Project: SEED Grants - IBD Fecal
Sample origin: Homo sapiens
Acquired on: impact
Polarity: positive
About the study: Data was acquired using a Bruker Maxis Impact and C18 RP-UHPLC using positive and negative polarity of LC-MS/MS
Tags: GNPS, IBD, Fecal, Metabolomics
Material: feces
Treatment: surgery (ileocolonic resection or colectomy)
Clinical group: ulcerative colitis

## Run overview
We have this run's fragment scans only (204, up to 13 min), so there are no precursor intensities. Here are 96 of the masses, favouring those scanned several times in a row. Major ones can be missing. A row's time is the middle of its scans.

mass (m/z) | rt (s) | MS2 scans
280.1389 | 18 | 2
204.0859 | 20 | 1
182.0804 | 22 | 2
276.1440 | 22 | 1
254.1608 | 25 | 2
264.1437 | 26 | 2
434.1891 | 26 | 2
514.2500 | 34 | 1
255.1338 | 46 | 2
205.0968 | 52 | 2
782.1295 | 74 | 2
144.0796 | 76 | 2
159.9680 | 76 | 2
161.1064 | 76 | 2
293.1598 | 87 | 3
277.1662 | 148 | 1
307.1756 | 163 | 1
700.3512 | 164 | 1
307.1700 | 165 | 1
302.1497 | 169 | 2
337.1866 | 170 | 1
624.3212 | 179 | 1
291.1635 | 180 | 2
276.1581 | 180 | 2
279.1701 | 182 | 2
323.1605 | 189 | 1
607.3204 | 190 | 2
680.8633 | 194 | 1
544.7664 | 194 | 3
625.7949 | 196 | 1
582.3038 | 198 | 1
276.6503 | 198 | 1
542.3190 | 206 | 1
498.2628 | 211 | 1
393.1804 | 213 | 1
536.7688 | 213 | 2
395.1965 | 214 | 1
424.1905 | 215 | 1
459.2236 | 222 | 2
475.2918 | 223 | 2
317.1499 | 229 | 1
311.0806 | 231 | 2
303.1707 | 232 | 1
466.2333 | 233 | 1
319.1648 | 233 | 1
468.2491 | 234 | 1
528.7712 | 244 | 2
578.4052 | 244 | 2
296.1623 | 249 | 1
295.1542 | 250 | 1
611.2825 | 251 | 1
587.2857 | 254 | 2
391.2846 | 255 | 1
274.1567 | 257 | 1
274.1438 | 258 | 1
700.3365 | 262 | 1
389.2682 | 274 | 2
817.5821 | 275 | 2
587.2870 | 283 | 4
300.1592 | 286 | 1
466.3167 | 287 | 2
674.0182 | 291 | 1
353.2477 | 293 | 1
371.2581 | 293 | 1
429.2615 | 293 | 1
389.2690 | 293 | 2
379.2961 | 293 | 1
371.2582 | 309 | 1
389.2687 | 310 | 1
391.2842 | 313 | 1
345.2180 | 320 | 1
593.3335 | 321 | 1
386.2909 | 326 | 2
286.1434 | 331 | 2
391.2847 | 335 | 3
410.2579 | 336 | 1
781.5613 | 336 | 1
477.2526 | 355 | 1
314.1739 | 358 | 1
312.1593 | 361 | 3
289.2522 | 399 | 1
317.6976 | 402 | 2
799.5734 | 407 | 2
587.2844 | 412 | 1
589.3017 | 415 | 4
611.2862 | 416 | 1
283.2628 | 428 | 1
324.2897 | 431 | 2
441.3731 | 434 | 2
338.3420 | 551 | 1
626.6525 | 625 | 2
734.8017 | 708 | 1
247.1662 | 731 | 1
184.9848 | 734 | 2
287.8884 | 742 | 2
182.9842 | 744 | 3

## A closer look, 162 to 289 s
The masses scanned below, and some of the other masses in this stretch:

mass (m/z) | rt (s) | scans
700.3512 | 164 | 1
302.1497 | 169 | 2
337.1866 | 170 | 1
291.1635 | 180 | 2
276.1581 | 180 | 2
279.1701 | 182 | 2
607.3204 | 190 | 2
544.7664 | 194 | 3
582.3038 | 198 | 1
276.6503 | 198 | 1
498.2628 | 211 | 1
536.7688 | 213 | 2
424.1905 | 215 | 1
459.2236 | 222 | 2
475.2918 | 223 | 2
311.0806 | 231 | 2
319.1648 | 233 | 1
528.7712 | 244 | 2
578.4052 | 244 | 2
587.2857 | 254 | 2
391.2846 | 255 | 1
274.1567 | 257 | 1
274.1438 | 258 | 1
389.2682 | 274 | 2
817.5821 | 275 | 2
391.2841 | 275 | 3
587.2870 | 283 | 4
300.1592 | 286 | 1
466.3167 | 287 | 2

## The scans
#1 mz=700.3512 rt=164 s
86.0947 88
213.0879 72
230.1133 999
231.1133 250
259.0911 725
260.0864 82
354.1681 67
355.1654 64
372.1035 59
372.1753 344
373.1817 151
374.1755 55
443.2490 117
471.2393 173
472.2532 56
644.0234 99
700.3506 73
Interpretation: Tentatively CCC(C)C(NC(=O)C(CCC(=O)O)NC(=O)C(N)CCC(=O)O)C(=O)NC(C(=O)N1CCCC1C(=O)NC(CC(N)=O)C(=O)O)C(C)C or a related isomer (C30H49N7O12, [M+H]+). Estimated probability 0.52.
Peaks: 213.0879: C10H9N6+; 700.3506: C30H50N7O12+ precursor
Possible structures for C30H49N7O12 [M+H]+ (probability): CCC(C)C(NC(=O)C(CCC(=O)O)NC(=O)C(N)CCC(=O)O)C(=O)NC(C(=O)N1CCCC1C(=O)NC(CC(N)=O)C(=O)O)C(C)C 0.33; other 0.67

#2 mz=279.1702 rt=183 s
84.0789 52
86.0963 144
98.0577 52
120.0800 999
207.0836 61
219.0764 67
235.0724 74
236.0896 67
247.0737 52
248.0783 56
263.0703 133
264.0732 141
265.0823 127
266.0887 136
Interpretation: Likely formula C15H22N2O3 ([M+H]+, ion C15H23N2O3+). Estimated probability 0.96. Class: Carboxylic acids and derivatives.
Peaks: 86.0963: C5H12N+; 120.0800: C8H10N+

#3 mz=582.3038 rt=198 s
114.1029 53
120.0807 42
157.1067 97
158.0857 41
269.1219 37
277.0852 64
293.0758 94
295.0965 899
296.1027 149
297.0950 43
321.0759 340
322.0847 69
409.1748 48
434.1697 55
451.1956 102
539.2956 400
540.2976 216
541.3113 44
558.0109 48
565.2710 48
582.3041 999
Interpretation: Likely formula C29H39N7O6 ([M+H]+, ion C29H40N7O6+). Estimated probability 0.79. Class: 2-arylbenzofuran flavonoids.
Peaks: 120.0807: C8H10N+; 157.1067: C6H13N4O+; 269.1219: C11H17N4O4+; 277.0852: C18H13O3+; 321.0759: C19H13O5+; 409.1748: C23H25N2O5+; 434.1697: C24H24N3O5+; 451.1956: C24H27N4O5+; 539.2956: C28H39N6O5+ loss of HNCO; 565.2710: C29H37N6O6+ loss of NH3; 582.3041: C29H40N7O6+ precursor
Possible structures for C29H39N7O6 [M+H]+ (probability): COc1cc(C2Oc3ccc(C=CC(=O)NCCCCNC(N)=O)cc3C2C(=O)NCCCCNC(=N)N)ccc1O (in silico) 0.17; other 0.83

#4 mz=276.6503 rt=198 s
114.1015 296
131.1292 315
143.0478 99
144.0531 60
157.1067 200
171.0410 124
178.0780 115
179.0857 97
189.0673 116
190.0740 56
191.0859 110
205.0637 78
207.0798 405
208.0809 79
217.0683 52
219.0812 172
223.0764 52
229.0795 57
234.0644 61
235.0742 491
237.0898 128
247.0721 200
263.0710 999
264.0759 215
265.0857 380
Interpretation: No confident match or formula.

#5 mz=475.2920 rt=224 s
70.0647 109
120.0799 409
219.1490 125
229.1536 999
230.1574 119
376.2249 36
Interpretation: Likely formula C25H38N4O5 ([M+H]+, ion C25H39N4O5+). Estimated probability 1.00.
Peaks: 70.0647: C4H8N+; 120.0799: C8H10N+; 219.1490: C13H19N2O+; 229.1536: C11H21N2O3+
Possible structures for C25H38N4O5 [M+H]+ (probability): CCC(C)C(NC(=O)C1CCCN1C(=O)C(Cc1ccccc1)NC(=O)C(N)C(C)C)C(=O)O (in silico) 0.12; CC(C)CC(NC(=O)C1CCCN1C(=O)C(Cc1ccccc1)NC(=O)C(N)C(C)C)C(=O)O (in silico) 0.05; other 0.83

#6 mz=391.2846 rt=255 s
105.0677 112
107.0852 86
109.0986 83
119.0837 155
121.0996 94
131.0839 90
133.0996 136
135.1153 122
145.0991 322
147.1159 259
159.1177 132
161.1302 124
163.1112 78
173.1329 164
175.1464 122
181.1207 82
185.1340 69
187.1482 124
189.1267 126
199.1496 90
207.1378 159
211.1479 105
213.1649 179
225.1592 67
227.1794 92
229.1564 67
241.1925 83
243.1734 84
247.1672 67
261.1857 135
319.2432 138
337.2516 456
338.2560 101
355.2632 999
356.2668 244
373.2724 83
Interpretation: [M+H-H2O]+ of cholic acid (C24H40O5); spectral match. CC(CCC(=O)O)C1CCC2C3C(O)CC4CC(O)CCC4(C)C3CC(O)C12C Ambiguous: Muricholic acid (CC(CCC(=O)O)C1CCC2C3C(O)C(O)C4CC(O)CCC4(C)C3CCC12C) fits too.
Peaks: 107.0852: C8H11+; 121.0996: C9H13+; 131.0839: C10H11+; 133.0996: C10H13+; 135.1153: C10H15+; 147.1159: C11H15+; 175.1464: C13H19+; 181.1207: C11H17O2+; 187.1482: C14H19+; 189.1267: C13H17O+; 207.1378: C13H19O2+; 211.1479: C16H19+; 227.1794: C17H23+; 229.1564: C16H21O+; 241.1925: C18H25+; 243.1734: C17H23O+; 247.1672: C16H23O2+; 337.2516: C24H33O+ loss of 3 H2O; 355.2632: C24H35O2+ loss of 2 H2O; 373.2724: C24H37O3+ loss of H2O

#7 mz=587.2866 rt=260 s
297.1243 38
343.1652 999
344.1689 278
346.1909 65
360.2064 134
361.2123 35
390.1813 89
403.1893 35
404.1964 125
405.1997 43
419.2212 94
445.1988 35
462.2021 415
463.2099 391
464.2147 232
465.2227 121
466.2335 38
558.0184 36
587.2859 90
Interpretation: Likely formula C33H38N4O6 ([M+H]+, ion C33H39N4O6+). Estimated probability 0.96. Class: Tetrapyrroles and derivatives.
Peaks: 463.2099: C28H31O6+; 464.2147: C26H30N3O5+; 465.2227: C28H33O6+; 587.2859: C33H39N4O6+ precursor

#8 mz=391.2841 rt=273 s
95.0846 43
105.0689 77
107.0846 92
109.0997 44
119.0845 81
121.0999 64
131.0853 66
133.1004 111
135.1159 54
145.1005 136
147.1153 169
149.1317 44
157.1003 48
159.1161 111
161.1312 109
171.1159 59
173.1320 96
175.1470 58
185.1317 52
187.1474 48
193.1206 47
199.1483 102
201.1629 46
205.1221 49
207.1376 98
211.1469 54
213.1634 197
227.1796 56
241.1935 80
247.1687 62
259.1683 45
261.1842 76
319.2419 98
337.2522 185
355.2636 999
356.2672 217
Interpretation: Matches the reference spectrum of cholic acid. Formula C24H40O5, ion [M+H-H2O]+, structure CC(CCC(=O)O)C1CCC2C3C(O)CC4CC(O)CCC4(C)C3CC(O)C12C. Class: Lipids and lipid-like molecules > Steroids and steroid derivatives.
Peaks: 105.0689: C8H9+; 107.0846: C8H11+; 109.0997: C8H13+; 119.0845: C9H11+; 121.0999: C9H13+; 131.0853: C10H11+; 133.1004: C10H13+; 135.1159: C10H15+; 145.1005: C11H13+; 147.1153: C11H15+; 149.1317: C11H17+; 157.1003: C12H13+; 159.1161: C12H15+; 161.1312: C12H17+; 171.1159: C13H15+; 173.1320: C13H17+; 175.1470: C13H19+; 185.1317: C14H17+; 187.1474: C14H19+; 193.1206: C12H17O2+; 201.1629: C15H21+; 205.1221: C13H17O2+; 207.1376: C13H19O2+; 211.1469: C16H19+; 213.1634: C16H21+; 227.1796: C17H23+; 241.1935: C18H25+; 247.1687: C16H23O2+; 259.1683: C17H23O2+; 261.1842: C17H25O2+; 319.2419: C24H31+; 337.2522: C24H33O+ loss of 3 H2O

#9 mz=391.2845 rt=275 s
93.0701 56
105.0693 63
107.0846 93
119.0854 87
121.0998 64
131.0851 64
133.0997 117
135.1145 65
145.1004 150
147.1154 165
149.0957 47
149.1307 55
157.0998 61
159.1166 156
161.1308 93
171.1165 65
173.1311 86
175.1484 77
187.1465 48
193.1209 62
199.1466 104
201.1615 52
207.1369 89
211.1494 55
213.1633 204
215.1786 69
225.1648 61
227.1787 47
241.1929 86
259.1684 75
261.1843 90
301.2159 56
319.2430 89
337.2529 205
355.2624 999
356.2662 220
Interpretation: cholic acid, C24H40O5, [M+H-H2O]+, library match (level 2). SMILES CC(CCC(=O)O)C1CCC2C3C(O)CC4CC(O)CCC4(C)C3CC(O)C12C.
Peaks: 105.0693: C8H9+; 107.0846: C8H11+; 119.0854: C9H11+; 121.0998: C9H13+; 131.0851: C10H11+; 133.0997: C10H13+; 145.1004: C11H13+; 147.1154: C11H15+; 149.0957: C10H13O+; 149.1307: C11H17+; 157.0998: C12H13+; 159.1166: C12H15+; 161.1308: C12H17+; 171.1165: C13H15+; 173.1311: C13H17+; 187.1465: C14H19+; 193.1209: C12H17O2+; 199.1466: C15H19+; 201.1615: C15H21+; 207.1369: C13H19O2+; 213.1633: C16H21+; 215.1786: C16H23+; 227.1787: C17H23+; 241.1929: C18H25+; 259.1684: C17H23O2+; 261.1843: C17H25O2+; 301.2159: C20H29O2+ loss of C4H10O2; 355.2624: C24H35O2+ loss of 2 H2O

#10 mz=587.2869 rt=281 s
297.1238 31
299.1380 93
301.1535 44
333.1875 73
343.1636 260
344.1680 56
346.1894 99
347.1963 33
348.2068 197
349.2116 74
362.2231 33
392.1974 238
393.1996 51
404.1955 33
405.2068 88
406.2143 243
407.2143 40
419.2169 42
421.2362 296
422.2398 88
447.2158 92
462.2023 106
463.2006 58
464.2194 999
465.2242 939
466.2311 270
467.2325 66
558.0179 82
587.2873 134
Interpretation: Likely formula C33H38N4O6 ([M+H]+, ion C33H39N4O6+). Estimated probability 0.99. Class: Tetrapyrroles and derivatives.
Peaks: 299.1380: C17H19N2O3+; 301.1535: C17H21N2O3+; 343.1636: C19H23N2O4+; 346.1894: C22H24N3O+; 406.2143: C29H28NO+; 407.2143: C21H31N2O6+; 447.2158: C28H31O5+; 463.2006: C30H27N2O3+; 464.2194: C31H30NO3+; 466.2311: C26H32N3O5+
Possible structures for C33H38N4O6 [M+H]+ (probability): C=CC1=C(C)C(Cc2[nH]c(C=c3[nH]c(=CC4=NC(=O)C(C)C4=CC)c(C)c3CCC(=O)O)c(CCC(=O)O)c2C)NC1=O 0.22; other 0.78

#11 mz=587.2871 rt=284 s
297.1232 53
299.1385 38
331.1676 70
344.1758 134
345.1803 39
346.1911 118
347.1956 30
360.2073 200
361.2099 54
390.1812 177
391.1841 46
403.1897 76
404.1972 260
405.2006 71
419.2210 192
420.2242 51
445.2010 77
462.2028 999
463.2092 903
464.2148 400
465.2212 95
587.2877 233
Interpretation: Likely formula C33H38N4O6 ([M+H]+, ion C33H39N4O6+). Estimated probability 0.91. Class: Tetrapyrroles and derivatives.
Peaks: 297.1232: C17H17N2O3+; 331.1676: C23H23O2+; 360.2073: C25H28O2+•; 403.1897: C26H27O4+; 462.2028: C31H28NO3+; 463.2092: C28H31O6+; 587.2877: C33H39N4O6+ precursor
Possible structures for C33H38N4O6 [M+H]+ (probability): C=CC1=C(C)C(=O)NC1=CC1=NC(=Cc2[nH]c(CC3NC(=O)C(CC)=C3C)c(C)c2CCC(=O)O)C(CCC(=O)O)=C1C (in silico) 0.12; other 0.88

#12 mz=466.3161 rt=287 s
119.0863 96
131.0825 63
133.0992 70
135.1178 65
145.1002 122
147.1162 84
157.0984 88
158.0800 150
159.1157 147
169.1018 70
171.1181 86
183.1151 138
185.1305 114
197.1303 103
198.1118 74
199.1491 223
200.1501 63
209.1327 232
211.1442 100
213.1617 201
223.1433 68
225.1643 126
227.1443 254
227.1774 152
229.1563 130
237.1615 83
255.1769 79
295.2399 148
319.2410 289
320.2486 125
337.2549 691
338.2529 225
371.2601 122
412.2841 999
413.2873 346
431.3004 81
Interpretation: C26H43NO6, [M+H]+: glycocholic acid or an isomer (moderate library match). CC(CCC(=O)NCC(=O)O)C1CCC2C3C(O)CC4CC(O)CCC4(C)C3CC(O)C12C.
Peaks: 145.1002: C11H13+; 147.1162: C11H15+; 158.0800: C7H12NO3+; 159.1157: C12H15+; 183.1151: C14H15+; 185.1305: C14H17+; 197.1303: C15H17+; 213.1617: C16H21+; 227.1774: C17H23+; 229.1563: C16H21O+; 237.1615: C18H21+; 319.2410: C24H31+; 320.2486: C24H32+•; 337.2549: C17H37O6+; 338.2529: C16H36NO6+; 412.2841: C26H38NO3+ loss of 3 H2O

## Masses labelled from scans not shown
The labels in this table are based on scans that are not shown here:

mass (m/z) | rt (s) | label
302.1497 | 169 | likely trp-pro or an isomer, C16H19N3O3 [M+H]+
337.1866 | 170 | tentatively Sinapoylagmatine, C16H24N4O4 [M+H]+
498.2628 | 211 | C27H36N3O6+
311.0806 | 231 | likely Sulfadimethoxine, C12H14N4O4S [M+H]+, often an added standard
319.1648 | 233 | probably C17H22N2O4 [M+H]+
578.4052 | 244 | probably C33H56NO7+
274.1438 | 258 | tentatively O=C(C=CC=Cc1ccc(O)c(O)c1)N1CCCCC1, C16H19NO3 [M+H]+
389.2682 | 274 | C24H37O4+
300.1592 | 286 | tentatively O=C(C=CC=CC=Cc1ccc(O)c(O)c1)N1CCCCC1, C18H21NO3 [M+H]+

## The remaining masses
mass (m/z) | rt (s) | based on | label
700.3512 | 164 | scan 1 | tentatively CCC(C)C(NC(=O)C(CCC(=O)O)NC(=O)C(N)CCC(=O)O)C(=O)NC(C(=O)N1CCCC1C(=O)NC(CC(N)=O)C(=O)O)C(C)C or an isomer, C30H49N7O12 [M+H]+
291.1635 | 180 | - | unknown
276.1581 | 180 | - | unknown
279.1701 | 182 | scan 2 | probably C15H22N2O3 [M+H]+
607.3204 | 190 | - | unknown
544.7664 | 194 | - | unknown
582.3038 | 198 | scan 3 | probably C29H39N7O6 [M+H]+
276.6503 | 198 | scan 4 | unknown
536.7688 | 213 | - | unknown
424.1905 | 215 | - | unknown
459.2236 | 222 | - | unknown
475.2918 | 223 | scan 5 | probably C25H38N4O5 [M+H]+
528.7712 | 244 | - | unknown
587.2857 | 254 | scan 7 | probably C33H38N4O6 [M+H]+
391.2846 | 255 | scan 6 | putatively cholic acid or an isomer, C24H40O5 [M+H-H2O]+
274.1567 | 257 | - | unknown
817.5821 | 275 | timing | probably [2M+H]+ of the molecule that gives 391.2841 (putatively cholic acid)
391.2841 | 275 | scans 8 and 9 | putatively cholic acid, C24H40O5 [M+H-H2O]+
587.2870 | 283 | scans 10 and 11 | probably C33H38N4O6 [M+H]+
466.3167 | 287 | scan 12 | tentatively glycocholic acid or an isomer, C26H43NO6 [M+H]+

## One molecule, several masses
- At 275 s, 2 masses probably come from one molecule, putatively cholic acid (C24H40O5): 391.2841 [M+H-H2O]+ and 817.5821 [2M+H]+.